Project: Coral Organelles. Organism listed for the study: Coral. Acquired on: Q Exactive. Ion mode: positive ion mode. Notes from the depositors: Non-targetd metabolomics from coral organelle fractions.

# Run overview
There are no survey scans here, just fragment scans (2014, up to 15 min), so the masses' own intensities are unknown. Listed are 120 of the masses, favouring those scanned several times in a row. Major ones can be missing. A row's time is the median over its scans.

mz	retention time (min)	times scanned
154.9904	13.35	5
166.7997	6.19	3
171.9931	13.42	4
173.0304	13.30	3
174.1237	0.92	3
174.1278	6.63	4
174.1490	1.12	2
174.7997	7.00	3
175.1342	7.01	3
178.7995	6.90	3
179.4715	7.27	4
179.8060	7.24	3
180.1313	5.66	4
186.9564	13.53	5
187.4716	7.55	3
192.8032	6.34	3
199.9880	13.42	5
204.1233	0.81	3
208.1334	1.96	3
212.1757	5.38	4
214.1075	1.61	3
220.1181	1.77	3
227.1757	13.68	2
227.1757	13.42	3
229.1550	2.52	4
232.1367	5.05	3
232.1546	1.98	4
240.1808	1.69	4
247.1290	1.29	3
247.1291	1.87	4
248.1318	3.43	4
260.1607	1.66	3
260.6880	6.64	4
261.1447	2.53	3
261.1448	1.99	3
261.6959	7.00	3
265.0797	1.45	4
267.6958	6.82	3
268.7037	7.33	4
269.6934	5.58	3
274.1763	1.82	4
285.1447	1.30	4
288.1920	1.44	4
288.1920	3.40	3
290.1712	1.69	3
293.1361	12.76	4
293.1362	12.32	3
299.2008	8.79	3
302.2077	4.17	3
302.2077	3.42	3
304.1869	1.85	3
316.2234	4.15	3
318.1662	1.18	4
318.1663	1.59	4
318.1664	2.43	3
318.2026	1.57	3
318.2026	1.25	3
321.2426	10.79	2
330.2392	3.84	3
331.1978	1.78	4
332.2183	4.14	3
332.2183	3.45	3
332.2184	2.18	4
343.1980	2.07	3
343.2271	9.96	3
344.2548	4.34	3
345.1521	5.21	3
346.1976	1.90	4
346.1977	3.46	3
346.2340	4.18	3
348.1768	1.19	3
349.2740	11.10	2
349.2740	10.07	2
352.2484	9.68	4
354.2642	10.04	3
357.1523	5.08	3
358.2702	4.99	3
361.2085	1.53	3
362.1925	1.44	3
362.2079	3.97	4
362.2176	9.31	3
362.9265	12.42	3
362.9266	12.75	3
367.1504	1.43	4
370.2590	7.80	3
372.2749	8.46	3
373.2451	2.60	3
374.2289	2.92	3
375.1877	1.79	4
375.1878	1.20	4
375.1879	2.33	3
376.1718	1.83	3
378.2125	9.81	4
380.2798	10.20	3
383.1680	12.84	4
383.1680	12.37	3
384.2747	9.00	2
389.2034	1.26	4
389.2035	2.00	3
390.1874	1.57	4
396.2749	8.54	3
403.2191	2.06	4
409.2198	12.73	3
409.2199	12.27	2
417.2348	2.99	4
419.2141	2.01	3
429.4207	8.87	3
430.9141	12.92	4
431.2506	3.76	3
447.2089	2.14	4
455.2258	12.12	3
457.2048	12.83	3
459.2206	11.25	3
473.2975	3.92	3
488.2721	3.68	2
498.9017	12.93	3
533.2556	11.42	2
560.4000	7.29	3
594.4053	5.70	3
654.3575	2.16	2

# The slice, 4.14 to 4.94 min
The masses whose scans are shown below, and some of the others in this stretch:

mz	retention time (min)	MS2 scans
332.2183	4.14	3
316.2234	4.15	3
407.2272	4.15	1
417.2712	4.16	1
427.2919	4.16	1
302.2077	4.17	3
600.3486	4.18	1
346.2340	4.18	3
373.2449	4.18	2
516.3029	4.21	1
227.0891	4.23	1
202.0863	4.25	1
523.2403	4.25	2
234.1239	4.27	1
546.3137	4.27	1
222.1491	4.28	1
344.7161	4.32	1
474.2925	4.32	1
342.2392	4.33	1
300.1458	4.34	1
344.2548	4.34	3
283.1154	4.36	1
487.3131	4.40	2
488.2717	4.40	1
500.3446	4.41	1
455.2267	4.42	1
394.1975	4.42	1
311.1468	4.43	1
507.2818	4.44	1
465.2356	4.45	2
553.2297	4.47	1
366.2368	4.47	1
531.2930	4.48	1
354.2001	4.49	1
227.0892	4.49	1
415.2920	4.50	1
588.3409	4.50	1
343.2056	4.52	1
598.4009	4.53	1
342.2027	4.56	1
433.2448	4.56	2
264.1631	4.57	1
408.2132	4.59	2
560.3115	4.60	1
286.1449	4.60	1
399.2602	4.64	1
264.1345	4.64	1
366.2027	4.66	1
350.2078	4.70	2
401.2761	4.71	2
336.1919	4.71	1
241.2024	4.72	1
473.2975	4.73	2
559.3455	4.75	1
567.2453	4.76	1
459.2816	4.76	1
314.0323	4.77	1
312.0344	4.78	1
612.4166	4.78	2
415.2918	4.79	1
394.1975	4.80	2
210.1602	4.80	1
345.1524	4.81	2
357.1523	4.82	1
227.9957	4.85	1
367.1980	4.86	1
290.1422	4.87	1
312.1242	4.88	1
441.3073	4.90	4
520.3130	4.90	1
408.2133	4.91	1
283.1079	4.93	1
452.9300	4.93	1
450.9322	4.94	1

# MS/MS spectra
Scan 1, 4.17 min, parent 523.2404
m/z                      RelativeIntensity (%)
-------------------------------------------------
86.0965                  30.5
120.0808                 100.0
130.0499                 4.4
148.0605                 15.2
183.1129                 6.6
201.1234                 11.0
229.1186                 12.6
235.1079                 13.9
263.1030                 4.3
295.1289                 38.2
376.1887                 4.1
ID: C24H35N4O9+; most likely C24H34N4O9 as [M+H]+. No structure assigned. Confidence 1.00. Likely class: Polypeptides.
Fragment ions: 295.1289 C14H19N2O5+ | 263.1030 C13H15N2O4+ | 235.1079 C12H15N2O3+ | 229.1186 C10H17N2O4+ | 201.1234 C9H17N2O3+ | 183.1129 C9H15N2O2+ | 148.0605 C5H10NO4+ | 130.0499 C5H8NO3+ | 120.0808 C8H10N+ | 86.0965 C5H12N+
Candidates for C24H34N4O9 [M+H]+, with the chance of each: CC(C)CC(N)C(=O)NC(CC(=O)O)C(=O)NC(Cc1ccccc1)C(=O)NC(CCC(=O)O)C(=O)O (in silico) 0.15 | CCC(C)C(N)C(=O)NC(CC(=O)O)C(=O)NC(Cc1ccccc1)C(=O)NC(CCC(=O)O)C(=O)O (in silico) 0.03 | other 0.82

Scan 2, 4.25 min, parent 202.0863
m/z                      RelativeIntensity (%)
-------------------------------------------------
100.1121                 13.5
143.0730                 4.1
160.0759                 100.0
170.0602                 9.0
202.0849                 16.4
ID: Composition C12H12NO2+; not identified further. Confidence 1.00. Likely class: Indoles and derivatives.
Fragment ions: 202.0849 C12H12NO2+ precursor | 170.0602 C11H8NO+ (CH4O lost) | 160.0759 C10H10NO+ (C2H2O lost)

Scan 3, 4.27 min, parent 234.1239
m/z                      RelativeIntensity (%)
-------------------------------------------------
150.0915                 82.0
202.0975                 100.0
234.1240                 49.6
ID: C12H16N3O2+; most likely C12H15N3O2 as [M+H]+. No structure assigned. Confidence 0.99.
Fragment ions: 234.1240 C12H16N3O2+ precursor | 202.0975 C11H12N3O+ (CH4O lost) | 150.0915 C9H12NO+ (C3H4N2O lost)
Candidates for C12H15N3O2 [M+H]+, with the chance of each: 5-(methoxymethyl)-2-methylimino-5-phenylimidazolidin-4-one, CN=C1NC(=O)C(COC)(c2ccccc2)N1 0.16 | 5-[4-(methoxymethyl)phenyl]-2-methyliminoimidazolidin-4-one, CN=C1NC(=O)C(c2ccc(COC)cc2)N1 0.05 | COC1(Cc2ccccc2)N=C(N)N(C)C1=O (in silico) 0.03 | other 0.76

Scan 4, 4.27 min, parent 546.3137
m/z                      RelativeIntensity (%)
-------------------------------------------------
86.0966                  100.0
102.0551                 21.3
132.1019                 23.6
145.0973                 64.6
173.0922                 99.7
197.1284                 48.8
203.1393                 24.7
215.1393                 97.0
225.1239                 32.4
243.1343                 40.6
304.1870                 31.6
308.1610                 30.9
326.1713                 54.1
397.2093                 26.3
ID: C24H44N5O9+; most likely C24H43N5O9 as [M+H]+. No structure assigned. Confidence 0.98. Likely class: Carboxylic acids and derivatives.
Fragment ions: 397.2093 C18H29N4O6+ | 326.1713 C15H24N3O5+ | 308.1610 C15H22N3O4+ | 304.1870 C13H26N3O5+ | 243.1343 C11H19N2O4+ | 225.1239 C11H17N2O3+ | 215.1393 C10H19N2O3+ | 203.1393 C9H19N2O3+ | 197.1284 C10H17N2O2+ | 173.0922 C7H13N2O3+ | 145.0973 C6H13N2O2+ | 132.1019 C6H14NO2+ | 102.0551 C4H8NO2+ | 86.0966 C5H12N+

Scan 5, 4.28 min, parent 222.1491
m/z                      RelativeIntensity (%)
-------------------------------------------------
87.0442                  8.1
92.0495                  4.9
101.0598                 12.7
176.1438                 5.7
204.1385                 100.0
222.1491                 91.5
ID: Composition C13H20NO2+; not identified further. Confidence 1.00.
Fragment ions: 222.1491 C13H20NO2+ precursor | 204.1385 C13H18NO+ (H2O lost) | 176.1438 C12H18N+ (CH2O2 lost) | 101.0598 C5H9O2+ | 92.0495 C6H6N+ | 87.0442 C4H7O2+

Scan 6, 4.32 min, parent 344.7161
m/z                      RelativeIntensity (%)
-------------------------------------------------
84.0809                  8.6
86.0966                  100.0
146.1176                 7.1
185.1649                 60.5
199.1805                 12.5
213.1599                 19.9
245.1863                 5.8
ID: Fragments with one fitting formula: 86.0966 C5H12N+, 84.0809 C5H10N+. No formula scored well. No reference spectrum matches.

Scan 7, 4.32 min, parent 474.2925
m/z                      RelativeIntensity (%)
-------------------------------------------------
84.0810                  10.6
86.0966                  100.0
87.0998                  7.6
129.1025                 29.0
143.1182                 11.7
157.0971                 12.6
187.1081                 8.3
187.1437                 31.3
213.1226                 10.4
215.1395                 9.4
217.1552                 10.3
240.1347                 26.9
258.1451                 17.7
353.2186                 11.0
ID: Best ion formula, uncertain: C21H40N5O7+. The call may need more than this one scan. Confidence 0.72.
Fragment ions: 353.2186 C17H29N4O4+ | 258.1451 C11H20N3O4+ | 240.1347 C11H18N3O3+ | 217.1552 C10H21N2O3+ | 215.1395 C10H19N2O3+ | 187.1437 C9H19N2O2+ | 187.1081 C8H15N2O3+ | 157.0971 C7H13N2O2+ | 143.1182 C7H15N2O+ | 129.1025 C6H13N2O+ | 86.0966 C5H12N+ | 84.0810 C5H10N+

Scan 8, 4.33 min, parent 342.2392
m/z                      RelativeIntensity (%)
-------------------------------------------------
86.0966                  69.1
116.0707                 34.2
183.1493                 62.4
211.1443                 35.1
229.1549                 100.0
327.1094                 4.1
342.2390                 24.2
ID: diprotin A, CCC(C)C(N)C(=O)N1CCCC1C(=O)NC(C(=O)O)C(C)CC or a close isomer (C17H31N3O4, [M+H]+). Confidence 0.96. Likely class: Carboxylic acids and derivatives.
Fragment ions: 342.2390 C17H32N3O4+ precursor | 229.1549 C11H21N2O3+ | 211.1443 C11H19N2O2+ | 183.1493 C10H19N2O+ | 116.0707 C5H10NO2+ | 86.0966 C5H12N+
Candidates for C17H31N3O4 [M+H]+, with the chance of each: diprotin A, CCC(C)C(N)C(=O)N1CCCC1C(=O)NC(C(=O)O)C(C)CC 0.19 | Leu-Pro-Ile, CCC(C)C(NC(=O)C1CCCN1C(=O)C(N)CC(C)C)C(=O)O 0.07 | Ile-Pro-Leu, CCC(C)C(N)C(=O)N1CCCC1C(=O)NC(CC(C)C)C(=O)O 0.06 | Leu-Pro-Leu, CC(C)CC(N)C(=O)N1CCCC1C(=O)NC(CC(C)C)C(=O)O 0.05 | other 0.63

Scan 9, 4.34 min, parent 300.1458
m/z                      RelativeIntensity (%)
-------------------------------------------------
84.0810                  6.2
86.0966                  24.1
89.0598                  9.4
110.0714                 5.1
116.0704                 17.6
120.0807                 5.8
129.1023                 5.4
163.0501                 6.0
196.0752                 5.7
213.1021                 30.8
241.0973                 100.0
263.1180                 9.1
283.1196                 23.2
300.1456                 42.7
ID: C15H18N5O2+; most likely C15H17N5O2 as [M+H]+. No structure assigned. Confidence 0.74.
Fragment ions: 300.1456 C15H18N5O2+ precursor | 283.1196 C15H15N4O2+ (NH3 lost) | 241.0973 C14H13N2O2+ (CH5N3 lost) | 213.1021 C13H13N2O+ (C2H5N3O lost) | 196.0752 C13H10NO+ | 163.0501 C8H7N2O2+ | 129.1023 C6H13N2O+ | 120.0807 C8H10N+ | 116.0704 C5H10NO2+ | 110.0714 C5H8N3+ | 86.0966 C5H12N+ | 84.0810 C5H10N+
Candidates for C15H17N5O2 [M+H]+, with the chance of each: N=C(N)NCCC=c1[nH]c(=O)c(=Cc2ccccc2)[nH]c1=O (in silico) 0.11 | NC(N)=NCCC=C1NC(=O)N(C=Cc2ccccc2)C1=O 0.05 | other 0.84

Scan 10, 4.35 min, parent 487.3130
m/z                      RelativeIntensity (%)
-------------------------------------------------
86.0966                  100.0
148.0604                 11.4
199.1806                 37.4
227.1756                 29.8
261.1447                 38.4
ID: C23H43N4O7+; most likely C23H42N4O7 as [M+H]+. No structure assigned. Confidence 0.99.
Fragment ions: 261.1447 C11H21N2O5+ | 227.1756 C12H23N2O2+ | 199.1806 C11H23N2O+ | 148.0604 C5H10NO4+ | 86.0966 C5H12N+

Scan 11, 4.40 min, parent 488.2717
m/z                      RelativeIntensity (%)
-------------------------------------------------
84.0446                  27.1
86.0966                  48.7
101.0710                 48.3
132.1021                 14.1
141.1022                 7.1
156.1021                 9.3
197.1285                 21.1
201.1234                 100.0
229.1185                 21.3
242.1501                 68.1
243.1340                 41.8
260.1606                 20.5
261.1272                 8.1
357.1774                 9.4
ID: C21H38N5O8+; most likely C21H37N5O8 as [M+H]+. No structure assigned. Confidence 0.96.
Fragment ions: 357.1774 C15H25N4O6+ | 260.1606 C11H22N3O4+ | 243.1340 C11H19N2O4+ | 242.1501 C11H20N3O3+ | 229.1185 C10H17N2O4+ | 201.1234 C9H17N2O3+ | 197.1285 C10H17N2O2+ | 156.1021 C8H14NO2+ | 141.1022 C7H13N2O+ | 132.1021 C6H14NO2+ | 101.0710 C4H9N2O+ | 86.0966 C5H12N+ | 84.0446 C4H6NO+

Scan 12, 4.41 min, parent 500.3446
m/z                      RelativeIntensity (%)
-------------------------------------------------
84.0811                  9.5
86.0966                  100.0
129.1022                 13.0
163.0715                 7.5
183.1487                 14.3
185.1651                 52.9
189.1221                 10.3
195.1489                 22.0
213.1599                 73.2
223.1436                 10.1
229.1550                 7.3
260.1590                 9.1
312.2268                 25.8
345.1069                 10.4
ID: C24H46N5O6+; most likely C24H45N5O6 as [M+H]+. No structure assigned. Confidence 0.99.
Fragment ions: 229.1550 C11H21N2O3+ | 223.1436 C12H19N2O2+ | 213.1599 C11H21N2O2+ | 195.1489 C11H19N2O+ | 185.1651 C10H21N2O+ | 183.1487 C10H19N2O+ | 163.0715 C5H11N2O4+ | 129.1022 C6H13N2O+ | 86.0966 C5H12N+ | 84.0811 C5H10N+

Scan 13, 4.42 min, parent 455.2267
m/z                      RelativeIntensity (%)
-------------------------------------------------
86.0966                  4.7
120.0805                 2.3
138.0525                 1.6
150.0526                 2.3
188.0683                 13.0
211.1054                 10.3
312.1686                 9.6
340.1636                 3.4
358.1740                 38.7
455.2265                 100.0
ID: C22H32N4NaO5+; most likely C22H32N4O5 as [M+Na]+. No structure assigned. Confidence 0.96.
Fragment ions: 455.2265 C22H32N4NaO5+ precursor | 358.1740 C17H25N3NaO4+ (C5H7NO lost) | 340.1636 C17H23N3NaO3+ | 312.1686 C16H23N3NaO2+ | 211.1054 C8H16N2NaO3+ | 188.0683 C9H11NNaO2+ | 150.0526 C6H9NNaO2+ | 138.0525 C5H9NNaO2+ | 120.0805 C8H10N+ | 86.0966 C5H12N+

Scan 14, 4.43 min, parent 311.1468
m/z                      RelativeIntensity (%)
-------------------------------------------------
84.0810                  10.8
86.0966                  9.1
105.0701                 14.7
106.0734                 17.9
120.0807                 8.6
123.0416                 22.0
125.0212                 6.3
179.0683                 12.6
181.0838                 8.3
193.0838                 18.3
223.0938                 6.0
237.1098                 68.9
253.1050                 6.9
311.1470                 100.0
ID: Fragments with one fitting formula: 120.0807 C8H10N+, 105.0701 C8H9+, 86.0966 C5H12N+, 84.0810 C5H10N+. No formula scored well. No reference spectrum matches.

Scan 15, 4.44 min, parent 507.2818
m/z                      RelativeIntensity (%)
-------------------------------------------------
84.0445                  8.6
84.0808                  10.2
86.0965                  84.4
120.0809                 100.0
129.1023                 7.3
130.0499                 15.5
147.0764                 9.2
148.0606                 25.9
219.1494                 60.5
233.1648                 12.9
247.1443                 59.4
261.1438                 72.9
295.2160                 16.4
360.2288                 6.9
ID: C25H39N4O7+; most likely C25H38N4O7 as [M+H]+. No structure assigned. Confidence 0.96. Likely class: Polypeptides.
Fragment ions: 360.2288 C20H30N3O3+ | 261.1438 C11H21N2O5+ | 247.1443 C14H19N2O2+ | 233.1648 C14H21N2O+ | 219.1494 C13H19N2O+ | 148.0606 C5H10NO4+ | 147.0764 C5H11N2O3+ | 130.0499 C5H8NO3+ | 129.1023 C6H13N2O+ | 120.0809 C8H10N+ | 86.0965 C5H12N+ | 84.0808 C5H10N+ | 84.0445 C4H6NO+
Candidates for C25H38N4O7 [M+H]+, with the chance of each: CC(C)CC(NC(=O)C(NC(=O)C(N)Cc1ccccc1)C(C)C)C(=O)NC(CCC(=O)O)C(=O)O (in silico) 0.18 | CCC(C)C(NC(=O)C(NC(=O)C(N)Cc1ccccc1)C(C)C)C(=O)NC(CCC(=O)O)C(=O)O (in silico) 0.03 | other 0.79

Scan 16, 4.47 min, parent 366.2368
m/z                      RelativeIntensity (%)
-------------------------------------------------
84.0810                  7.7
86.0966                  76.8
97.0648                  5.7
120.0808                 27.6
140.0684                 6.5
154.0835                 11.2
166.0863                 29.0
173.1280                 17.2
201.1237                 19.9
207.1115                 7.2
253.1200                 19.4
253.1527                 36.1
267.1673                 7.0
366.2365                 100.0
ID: C17H33N3NaO4+; most likely C17H33N3O4 as [M+Na]+. No structure assigned. Confidence 0.92.
Fragment ions: 366.2365 C17H33N3NaO4+ precursor | 267.1673 C12H24N2NaO3+ (C5H9NO lost) | 253.1527 C11H22N2NaO3+ | 207.1115 C9H16N2NaO2+ | 201.1237 C9H17N2O3+ | 173.1280 C8H17N2O2+ | 166.0863 C9H12NO2+ | 154.0835 C6H13NNaO2+ | 140.0684 C5H11NNaO2+ | 120.0808 C8H10N+ | 97.0648 C6H9O+ | 86.0966 C5H12N+ | 84.0810 C5H10N+

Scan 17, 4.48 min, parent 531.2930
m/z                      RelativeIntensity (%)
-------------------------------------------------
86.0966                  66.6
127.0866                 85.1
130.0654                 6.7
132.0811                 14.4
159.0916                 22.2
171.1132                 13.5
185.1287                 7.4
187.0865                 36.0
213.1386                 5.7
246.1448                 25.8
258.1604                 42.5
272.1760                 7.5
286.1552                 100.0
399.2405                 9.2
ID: C26H39N6O6+; most likely C26H38N6O6 as [M+H]+. No structure assigned. Confidence 1.00. Likely class: Polypeptides.
Fragment ions: 286.1552 C16H20N3O2+ | 272.1760 C16H22N3O+ | 258.1604 C15H20N3O+ | 246.1448 C10H20N3O4+ | 213.1386 C14H17N2+ | 187.0865 C11H11N2O+ | 185.1287 C9H17N2O2+ | 171.1132 C8H15N2O2+ | 159.0916 C10H11N2+ | 132.0811 C9H10N+ | 130.0654 C9H8N+ | 127.0866 C6H11N2O+ | 86.0966 C5H12N+

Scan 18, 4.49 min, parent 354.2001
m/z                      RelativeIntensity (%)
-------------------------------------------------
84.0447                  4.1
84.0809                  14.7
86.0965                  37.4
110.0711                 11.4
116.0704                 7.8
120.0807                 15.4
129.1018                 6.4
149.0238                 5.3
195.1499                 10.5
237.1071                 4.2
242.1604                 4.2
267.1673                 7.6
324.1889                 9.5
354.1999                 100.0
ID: C15H29N3NaO5+; most likely C15H29N3O5 as [M+Na]+. No structure assigned. Another ion of the same compound would help confirm this. Confidence 0.92.
Fragment ions: 354.1999 C15H29N3NaO5+ precursor | 324.1889 C14H27N3NaO4+ (CH2O lost) | 267.1673 C12H24N2NaO3+ (C3H5NO2 lost) | 195.1499 C11H19N2O+ | 149.0238 C8H5O3+ | 129.1018 C6H13N2O+ | 120.0807 C8H10N+ | 116.0704 C5H10NO2+ | 110.0711 C5H8N3+ | 86.0965 C5H12N+ | 84.0809 C5H10N+ | 84.0447 C4H6NO+

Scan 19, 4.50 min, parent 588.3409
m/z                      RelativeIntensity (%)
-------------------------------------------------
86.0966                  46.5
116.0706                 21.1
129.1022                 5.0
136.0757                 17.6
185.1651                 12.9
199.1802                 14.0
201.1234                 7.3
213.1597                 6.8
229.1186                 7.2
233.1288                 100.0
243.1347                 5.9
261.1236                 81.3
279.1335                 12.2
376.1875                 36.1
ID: Fragments with one fitting formula: 136.0757 C8H10NO+, 116.0706 C5H10NO2+, 86.0966 C5H12N+. Ranked ion formulas (unconfirmed): C28H51N3O8P+ 0.18. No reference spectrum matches.

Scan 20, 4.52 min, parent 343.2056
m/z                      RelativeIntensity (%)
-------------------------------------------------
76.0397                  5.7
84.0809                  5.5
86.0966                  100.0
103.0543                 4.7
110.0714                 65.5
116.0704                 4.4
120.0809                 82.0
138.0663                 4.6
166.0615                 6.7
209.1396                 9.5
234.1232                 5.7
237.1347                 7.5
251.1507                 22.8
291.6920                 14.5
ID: C16H28N3O5+; most likely C16H27N3O5 as [M+H]+. No structure assigned. What was isolated is the M+1 isotope of that ion. Confidence 0.75.

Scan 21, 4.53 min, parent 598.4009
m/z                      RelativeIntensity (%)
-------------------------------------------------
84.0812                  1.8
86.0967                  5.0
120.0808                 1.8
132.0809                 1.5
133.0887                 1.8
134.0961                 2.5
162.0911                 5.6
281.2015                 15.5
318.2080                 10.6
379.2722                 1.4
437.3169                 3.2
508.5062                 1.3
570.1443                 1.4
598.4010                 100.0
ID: Fragments with one fitting formula: 162.0911 C10H12NO+, 134.0961 C9H12N+, 132.0809 C9H10N+, 120.0808 C8H10N+, 86.0967 C5H12N+, 84.0812 C5H10N+. No formula scored well. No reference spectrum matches.

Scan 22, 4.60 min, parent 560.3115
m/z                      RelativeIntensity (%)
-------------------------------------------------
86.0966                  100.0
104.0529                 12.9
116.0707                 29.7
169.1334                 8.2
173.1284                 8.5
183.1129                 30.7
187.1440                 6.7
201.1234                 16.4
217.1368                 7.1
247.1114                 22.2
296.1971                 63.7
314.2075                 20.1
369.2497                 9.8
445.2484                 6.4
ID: Best ion formula, uncertain: C25H46N5O7S+. Confidence 0.69.
Fragment ions: 445.2484 C20H37N4O5S+ | 369.2497 C18H33N4O4+ | 314.2075 C15H28N3O4+ | 296.1971 C15H26N3O3+ | 217.1368 C10H21N2OS+ | 201.1234 C9H17N2O3+ | 187.1440 C9H19N2O2+ | 183.1129 C9H15N2O2+ | 173.1284 C8H17N2O2+ | 169.1334 C9H17N2O+ | 116.0707 C5H10NO2+ | 104.0529 C4H10NS+ | 86.0966 C5H12N+

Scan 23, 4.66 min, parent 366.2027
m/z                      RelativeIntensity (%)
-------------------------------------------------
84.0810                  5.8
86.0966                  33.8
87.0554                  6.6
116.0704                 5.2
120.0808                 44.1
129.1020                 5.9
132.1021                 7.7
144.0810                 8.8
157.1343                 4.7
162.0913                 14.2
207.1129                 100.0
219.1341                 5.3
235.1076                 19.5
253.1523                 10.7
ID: C18H28N3O5+; most likely C18H27N3O5 as [M+H]+. No structure assigned. Confidence 0.97.
Fragment ions: 235.1076 C12H15N2O3+ | 219.1341 C9H19N2O4+ | 207.1129 C11H15N2O2+ | 162.0913 C10H12NO+ | 157.1343 C8H17N2O+ | 144.0810 C10H10N+ | 132.1021 C6H14NO2+ | 129.1020 C6H13N2O+ | 120.0808 C8H10N+ | 116.0704 C5H10NO2+ | 87.0554 C3H7N2O+ | 86.0966 C5H12N+ | 84.0810 C5H10N+
Candidates for C18H27N3O5 [M+H]+, with the chance of each: Ser-Phe-Leu, CC(C)CC(NC(=O)C(Cc1ccccc1)NC(=O)C(N)CO)C(=O)O 0.20 | Ser-Phe-Ile, CCC(C)C(NC(=O)C(Cc1ccccc1)NC(=O)C(N)CO)C(=O)O 0.14 | other 0.66

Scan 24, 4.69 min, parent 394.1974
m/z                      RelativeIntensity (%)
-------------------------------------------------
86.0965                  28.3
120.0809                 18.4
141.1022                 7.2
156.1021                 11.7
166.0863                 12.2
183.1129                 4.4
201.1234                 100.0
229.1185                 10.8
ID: [M+H]+ of C19H27N3O6; a weak lead is Asp-Ile-Phe, CCC(C)C(NC(=O)C(N)CC(=O)O)C(=O)NC(Cc1ccccc1)C(=O)O or something close to it. Confidence 0.52.
Fragment ions: 229.1185 C10H17N2O4+ | 201.1234 C9H17N2O3+ | 183.1129 C9H15N2O2+ | 166.0863 C9H12NO2+ | 156.1021 C8H14NO2+ | 141.1022 C7H13N2O+ | 120.0809 C8H10N+ | 86.0965 C5H12N+

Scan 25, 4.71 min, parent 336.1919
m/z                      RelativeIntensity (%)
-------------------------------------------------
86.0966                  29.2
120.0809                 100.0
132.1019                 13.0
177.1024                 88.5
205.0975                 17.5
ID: C17H26N3O4+; most likely C17H25N3O4 as [M+H]+. No structure assigned. Confidence 1.00.
Fragment ions: 205.0975 C11H13N2O2+ | 177.1024 C10H13N2O+ | 132.1019 C6H14NO2+ | 120.0809 C8H10N+ | 86.0966 C5H12N+
Candidates for C17H25N3O4 [M+H]+, with the chance of each: Gly-Phe-Leu, CC(C)CC(NC(=O)C(Cc1ccccc1)NC(=O)CN)C(=O)O 0.20 | Gly-Phe-Ile, CCC(C)C(NC(=O)C(Cc1ccccc1)NC(=O)CN)C(=O)O 0.06 | Phe-Gly-Leu, CC(C)CC(NC(=O)CNC(=O)C(N)Cc1ccccc1)C(=O)O 0.03 | other 0.71

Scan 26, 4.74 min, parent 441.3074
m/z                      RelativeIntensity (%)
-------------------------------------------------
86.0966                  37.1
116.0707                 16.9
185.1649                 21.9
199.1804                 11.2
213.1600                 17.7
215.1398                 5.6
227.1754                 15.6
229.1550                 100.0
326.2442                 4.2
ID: C22H41N4O5+; most likely C22H40N4O5 as [M+H]+. No structure assigned. Confidence 0.99.
Fragment ions: 326.2442 C17H32N3O3+ | 229.1550 C11H21N2O3+ | 227.1754 C12H23N2O2+ | 215.1398 C10H19N2O3+ | 213.1600 C11H21N2O2+ | 199.1804 C11H23N2O+ | 185.1649 C10H21N2O+ | 116.0707 C5H10NO2+ | 86.0966 C5H12N+

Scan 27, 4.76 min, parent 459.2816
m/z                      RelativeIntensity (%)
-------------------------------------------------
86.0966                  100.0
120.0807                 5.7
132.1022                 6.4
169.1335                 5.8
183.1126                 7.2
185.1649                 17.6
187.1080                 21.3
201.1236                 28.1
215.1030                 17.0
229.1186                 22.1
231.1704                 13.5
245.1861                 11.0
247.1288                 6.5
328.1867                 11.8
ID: [M+H]+ of C21H38N4O7; a weak lead is CCC(C)C(N)C(=O)NC(CC(C)C)C(=O)NC(CC(=O)O)C(=O)NC(C(=O)O)C(C)C or something close to it. Confidence 0.52. Likely class: Polypeptides.
Fragment ions: 328.1867 C15H26N3O5+ | 247.1288 C10H19N2O5+ | 245.1861 C12H25N2O3+ | 231.1704 C11H23N2O3+ | 229.1186 C10H17N2O4+ | 215.1030 C9H15N2O4+ | 201.1236 C9H17N2O3+ | 187.1080 C8H15N2O3+ | 185.1649 C10H21N2O+ | 183.1126 C9H15N2O2+ | 169.1335 C9H17N2O+ | 132.1022 C6H14NO2+ | 120.0807 C8H10N+ | 86.0966 C5H12N+

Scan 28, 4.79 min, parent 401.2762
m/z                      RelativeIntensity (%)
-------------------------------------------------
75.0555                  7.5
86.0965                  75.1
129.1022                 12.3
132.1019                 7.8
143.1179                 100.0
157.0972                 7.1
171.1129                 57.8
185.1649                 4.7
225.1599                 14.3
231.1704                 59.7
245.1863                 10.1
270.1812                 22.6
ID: C19H37N4O5+; most likely C19H36N4O5 as [M+H]+. No structure assigned. Confidence 0.91.
Fragment ions: 270.1812 C13H24N3O3+ | 245.1863 C12H25N2O3+ | 231.1704 C11H23N2O3+ | 225.1599 C12H21N2O2+ | 185.1649 C10H21N2O+ | 171.1129 C8H15N2O2+ | 157.0972 C7H13N2O2+ | 143.1179 C7H15N2O+ | 132.1019 C6H14NO2+ | 129.1022 C6H13N2O+ | 86.0965 C5H12N+ | 75.0555 C2H7N2O+

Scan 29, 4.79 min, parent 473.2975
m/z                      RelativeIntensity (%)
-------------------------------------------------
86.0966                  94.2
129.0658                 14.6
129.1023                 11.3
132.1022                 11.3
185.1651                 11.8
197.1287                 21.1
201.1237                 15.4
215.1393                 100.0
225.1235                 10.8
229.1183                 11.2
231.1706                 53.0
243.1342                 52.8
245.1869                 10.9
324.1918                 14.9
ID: C22H41N4O7+; most likely C22H40N4O7 as [M+H]+. No structure assigned. Confidence 0.96.
Fragment ions: 324.1918 C16H26N3O4+ | 245.1869 C12H25N2O3+ | 243.1342 C11H19N2O4+ | 231.1706 C11H23N2O3+ | 229.1183 C10H17N2O4+ | 225.1235 C11H17N2O3+ | 215.1393 C10H19N2O3+ | 201.1237 C9H17N2O3+ | 197.1287 C10H17N2O2+ | 185.1651 C10H21N2O+ | 132.1022 C6H14NO2+ | 129.1023 C6H13N2O+ | 129.0658 C5H9N2O2+ | 86.0966 C5H12N+

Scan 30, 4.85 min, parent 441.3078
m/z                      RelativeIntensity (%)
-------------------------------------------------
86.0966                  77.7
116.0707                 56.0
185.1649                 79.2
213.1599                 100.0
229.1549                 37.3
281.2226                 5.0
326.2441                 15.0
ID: C22H41N4O5+; most likely C22H40N4O5 as [M+H]+. No structure assigned. Confidence 0.99.
Fragment ions: 326.2441 C17H32N3O3+ | 281.2226 C16H29N2O2+ | 229.1549 C11H21N2O3+ | 213.1599 C11H21N2O2+ | 185.1649 C10H21N2O+ | 116.0707 C5H10NO2+ | 86.0966 C5H12N+

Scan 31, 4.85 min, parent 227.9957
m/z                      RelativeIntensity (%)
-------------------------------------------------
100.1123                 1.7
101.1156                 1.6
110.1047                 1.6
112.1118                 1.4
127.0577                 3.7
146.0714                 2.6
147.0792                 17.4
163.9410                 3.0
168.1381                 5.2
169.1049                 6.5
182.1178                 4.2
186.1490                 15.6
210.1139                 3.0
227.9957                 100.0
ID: No formula scored well. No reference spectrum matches.

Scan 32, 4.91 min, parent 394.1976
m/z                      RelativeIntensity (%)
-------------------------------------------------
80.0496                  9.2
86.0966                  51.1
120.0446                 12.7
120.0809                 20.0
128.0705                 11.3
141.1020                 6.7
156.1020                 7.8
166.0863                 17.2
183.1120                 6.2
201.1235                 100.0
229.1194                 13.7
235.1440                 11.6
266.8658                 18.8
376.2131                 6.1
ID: C19H28N3O6+; most likely C19H27N3O6 as [M+H]+. No structure assigned. Confidence 0.96. Likely class: Polypeptides.
Fragment ions: 235.1440 C13H19N2O2+ | 229.1194 C10H17N2O4+ | 201.1235 C9H17N2O3+ | 183.1120 C9H15N2O2+ | 166.0863 C9H12NO2+ | 156.1020 C8H14NO2+ | 141.1020 C7H13N2O+ | 128.0705 C6H10NO2+ | 120.0809 C8H10N+ | 120.0446 C7H6NO+ | 86.0966 C5H12N+ | 80.0496 C5H6N+
Candidates for C19H27N3O6 [M+H]+, with the chance of each: Asp-Ile-Phe, CCC(C)C(NC(=O)C(N)CC(=O)O)C(=O)NC(Cc1ccccc1)C(=O)O 0.52 | Asp-Leu-Phe, CC(C)CC(NC(=O)C(N)CC(=O)O)C(=O)NC(Cc1ccccc1)C(=O)O 0.07 | other 0.41

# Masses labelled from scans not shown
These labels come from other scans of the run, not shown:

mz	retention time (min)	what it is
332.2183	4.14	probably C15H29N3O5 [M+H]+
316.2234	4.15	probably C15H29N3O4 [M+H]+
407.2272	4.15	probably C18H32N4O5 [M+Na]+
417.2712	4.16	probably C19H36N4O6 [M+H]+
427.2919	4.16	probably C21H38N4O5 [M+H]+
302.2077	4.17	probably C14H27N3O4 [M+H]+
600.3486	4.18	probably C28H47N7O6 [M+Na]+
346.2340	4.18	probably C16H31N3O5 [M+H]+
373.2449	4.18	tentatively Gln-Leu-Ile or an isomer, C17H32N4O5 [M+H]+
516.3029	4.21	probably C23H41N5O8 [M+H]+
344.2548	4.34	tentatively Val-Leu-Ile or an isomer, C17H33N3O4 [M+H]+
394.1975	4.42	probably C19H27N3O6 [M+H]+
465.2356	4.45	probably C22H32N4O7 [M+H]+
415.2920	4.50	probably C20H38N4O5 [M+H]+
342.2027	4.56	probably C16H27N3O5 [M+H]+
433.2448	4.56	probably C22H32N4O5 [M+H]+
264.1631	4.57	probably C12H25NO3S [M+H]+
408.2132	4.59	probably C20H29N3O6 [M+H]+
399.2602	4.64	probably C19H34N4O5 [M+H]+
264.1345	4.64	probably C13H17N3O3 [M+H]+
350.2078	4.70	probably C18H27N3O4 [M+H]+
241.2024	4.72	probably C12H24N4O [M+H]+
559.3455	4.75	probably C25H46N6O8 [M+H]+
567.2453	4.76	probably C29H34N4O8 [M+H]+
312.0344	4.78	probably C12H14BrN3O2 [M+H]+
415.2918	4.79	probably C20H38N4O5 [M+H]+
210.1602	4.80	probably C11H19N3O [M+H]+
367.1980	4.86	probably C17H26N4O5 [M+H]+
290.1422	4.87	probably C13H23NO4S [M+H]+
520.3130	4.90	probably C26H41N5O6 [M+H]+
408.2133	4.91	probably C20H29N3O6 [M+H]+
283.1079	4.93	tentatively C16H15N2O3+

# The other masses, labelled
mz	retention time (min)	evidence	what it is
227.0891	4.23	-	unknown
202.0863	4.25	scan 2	C12H12NO2+
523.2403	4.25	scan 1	probably C24H34N4O9 [M+H]+
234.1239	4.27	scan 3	probably C12H15N3O2 [M+H]+
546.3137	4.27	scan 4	probably C24H43N5O9 [M+H]+
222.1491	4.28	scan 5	C13H20NO2+
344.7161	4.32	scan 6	unknown
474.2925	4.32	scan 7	tentatively C21H40N5O7+
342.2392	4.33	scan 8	diprotin A or an isomer, C17H31N3O4 [M+H]+
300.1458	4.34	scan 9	probably C15H17N5O2 [M+H]+
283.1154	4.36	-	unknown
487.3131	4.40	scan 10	probably C23H42N4O7 [M+H]+
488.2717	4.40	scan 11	probably C21H37N5O8 [M+H]+
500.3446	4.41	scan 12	probably C24H45N5O6 [M+H]+
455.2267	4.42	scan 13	probably C22H32N4O5 [M+Na]+
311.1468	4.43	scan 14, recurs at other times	unknown (perhaps background, or a peak's tail)
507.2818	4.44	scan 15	probably C25H38N4O7 [M+H]+
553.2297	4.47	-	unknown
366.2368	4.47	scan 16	probably C17H33N3O4 [M+Na]+
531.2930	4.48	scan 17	probably C26H38N6O6 [M+H]+
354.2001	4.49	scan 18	probably C15H29N3O5 [M+Na]+
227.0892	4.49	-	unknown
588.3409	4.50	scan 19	unknown
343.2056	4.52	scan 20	perhaps an isotope peak of C16H28N3O5+
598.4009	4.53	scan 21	unknown
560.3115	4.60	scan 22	tentatively C25H46N5O7S+
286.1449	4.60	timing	probably [M+Na]+ of the molecule that gives 264.1631 (C12H25NO3S)
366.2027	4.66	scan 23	probably C18H27N3O5 [M+H]+
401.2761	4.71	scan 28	probably C19H36N4O5 [M+H]+
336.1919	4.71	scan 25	probably C17H25N3O4 [M+H]+
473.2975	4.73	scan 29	probably C22H40N4O7 [M+H]+
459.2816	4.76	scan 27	tentatively CCC(C)C(N)C(=O)NC(CC(C)C)C(=O)NC(CC(=O)O)C(=O)NC(C(=O)O)C(C)C or an isomer, C21H38N4O7 [M+H]+
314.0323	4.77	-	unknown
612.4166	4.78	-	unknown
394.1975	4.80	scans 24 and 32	tentatively Asp-Ile-Phe or an isomer, C19H27N3O6 [M+H]+
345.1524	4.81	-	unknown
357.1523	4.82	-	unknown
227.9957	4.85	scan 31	unknown
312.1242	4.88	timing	probably [M+Na]+ of the molecule that gives 290.1422 (C13H23NO4S)
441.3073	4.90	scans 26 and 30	probably C22H40N4O5 [M+H]+
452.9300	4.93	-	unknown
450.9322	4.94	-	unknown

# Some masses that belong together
- At 4.57 min, 2 masses probably come from one molecule, C12H25NO3S: 264.1631 [M+H]+ and 286.1449 [M+Na]+.
- At 4.87 min, 2 masses probably come from one molecule, C13H23NO4S: 290.1422 [M+H]+ and 312.1242 [M+Na]+.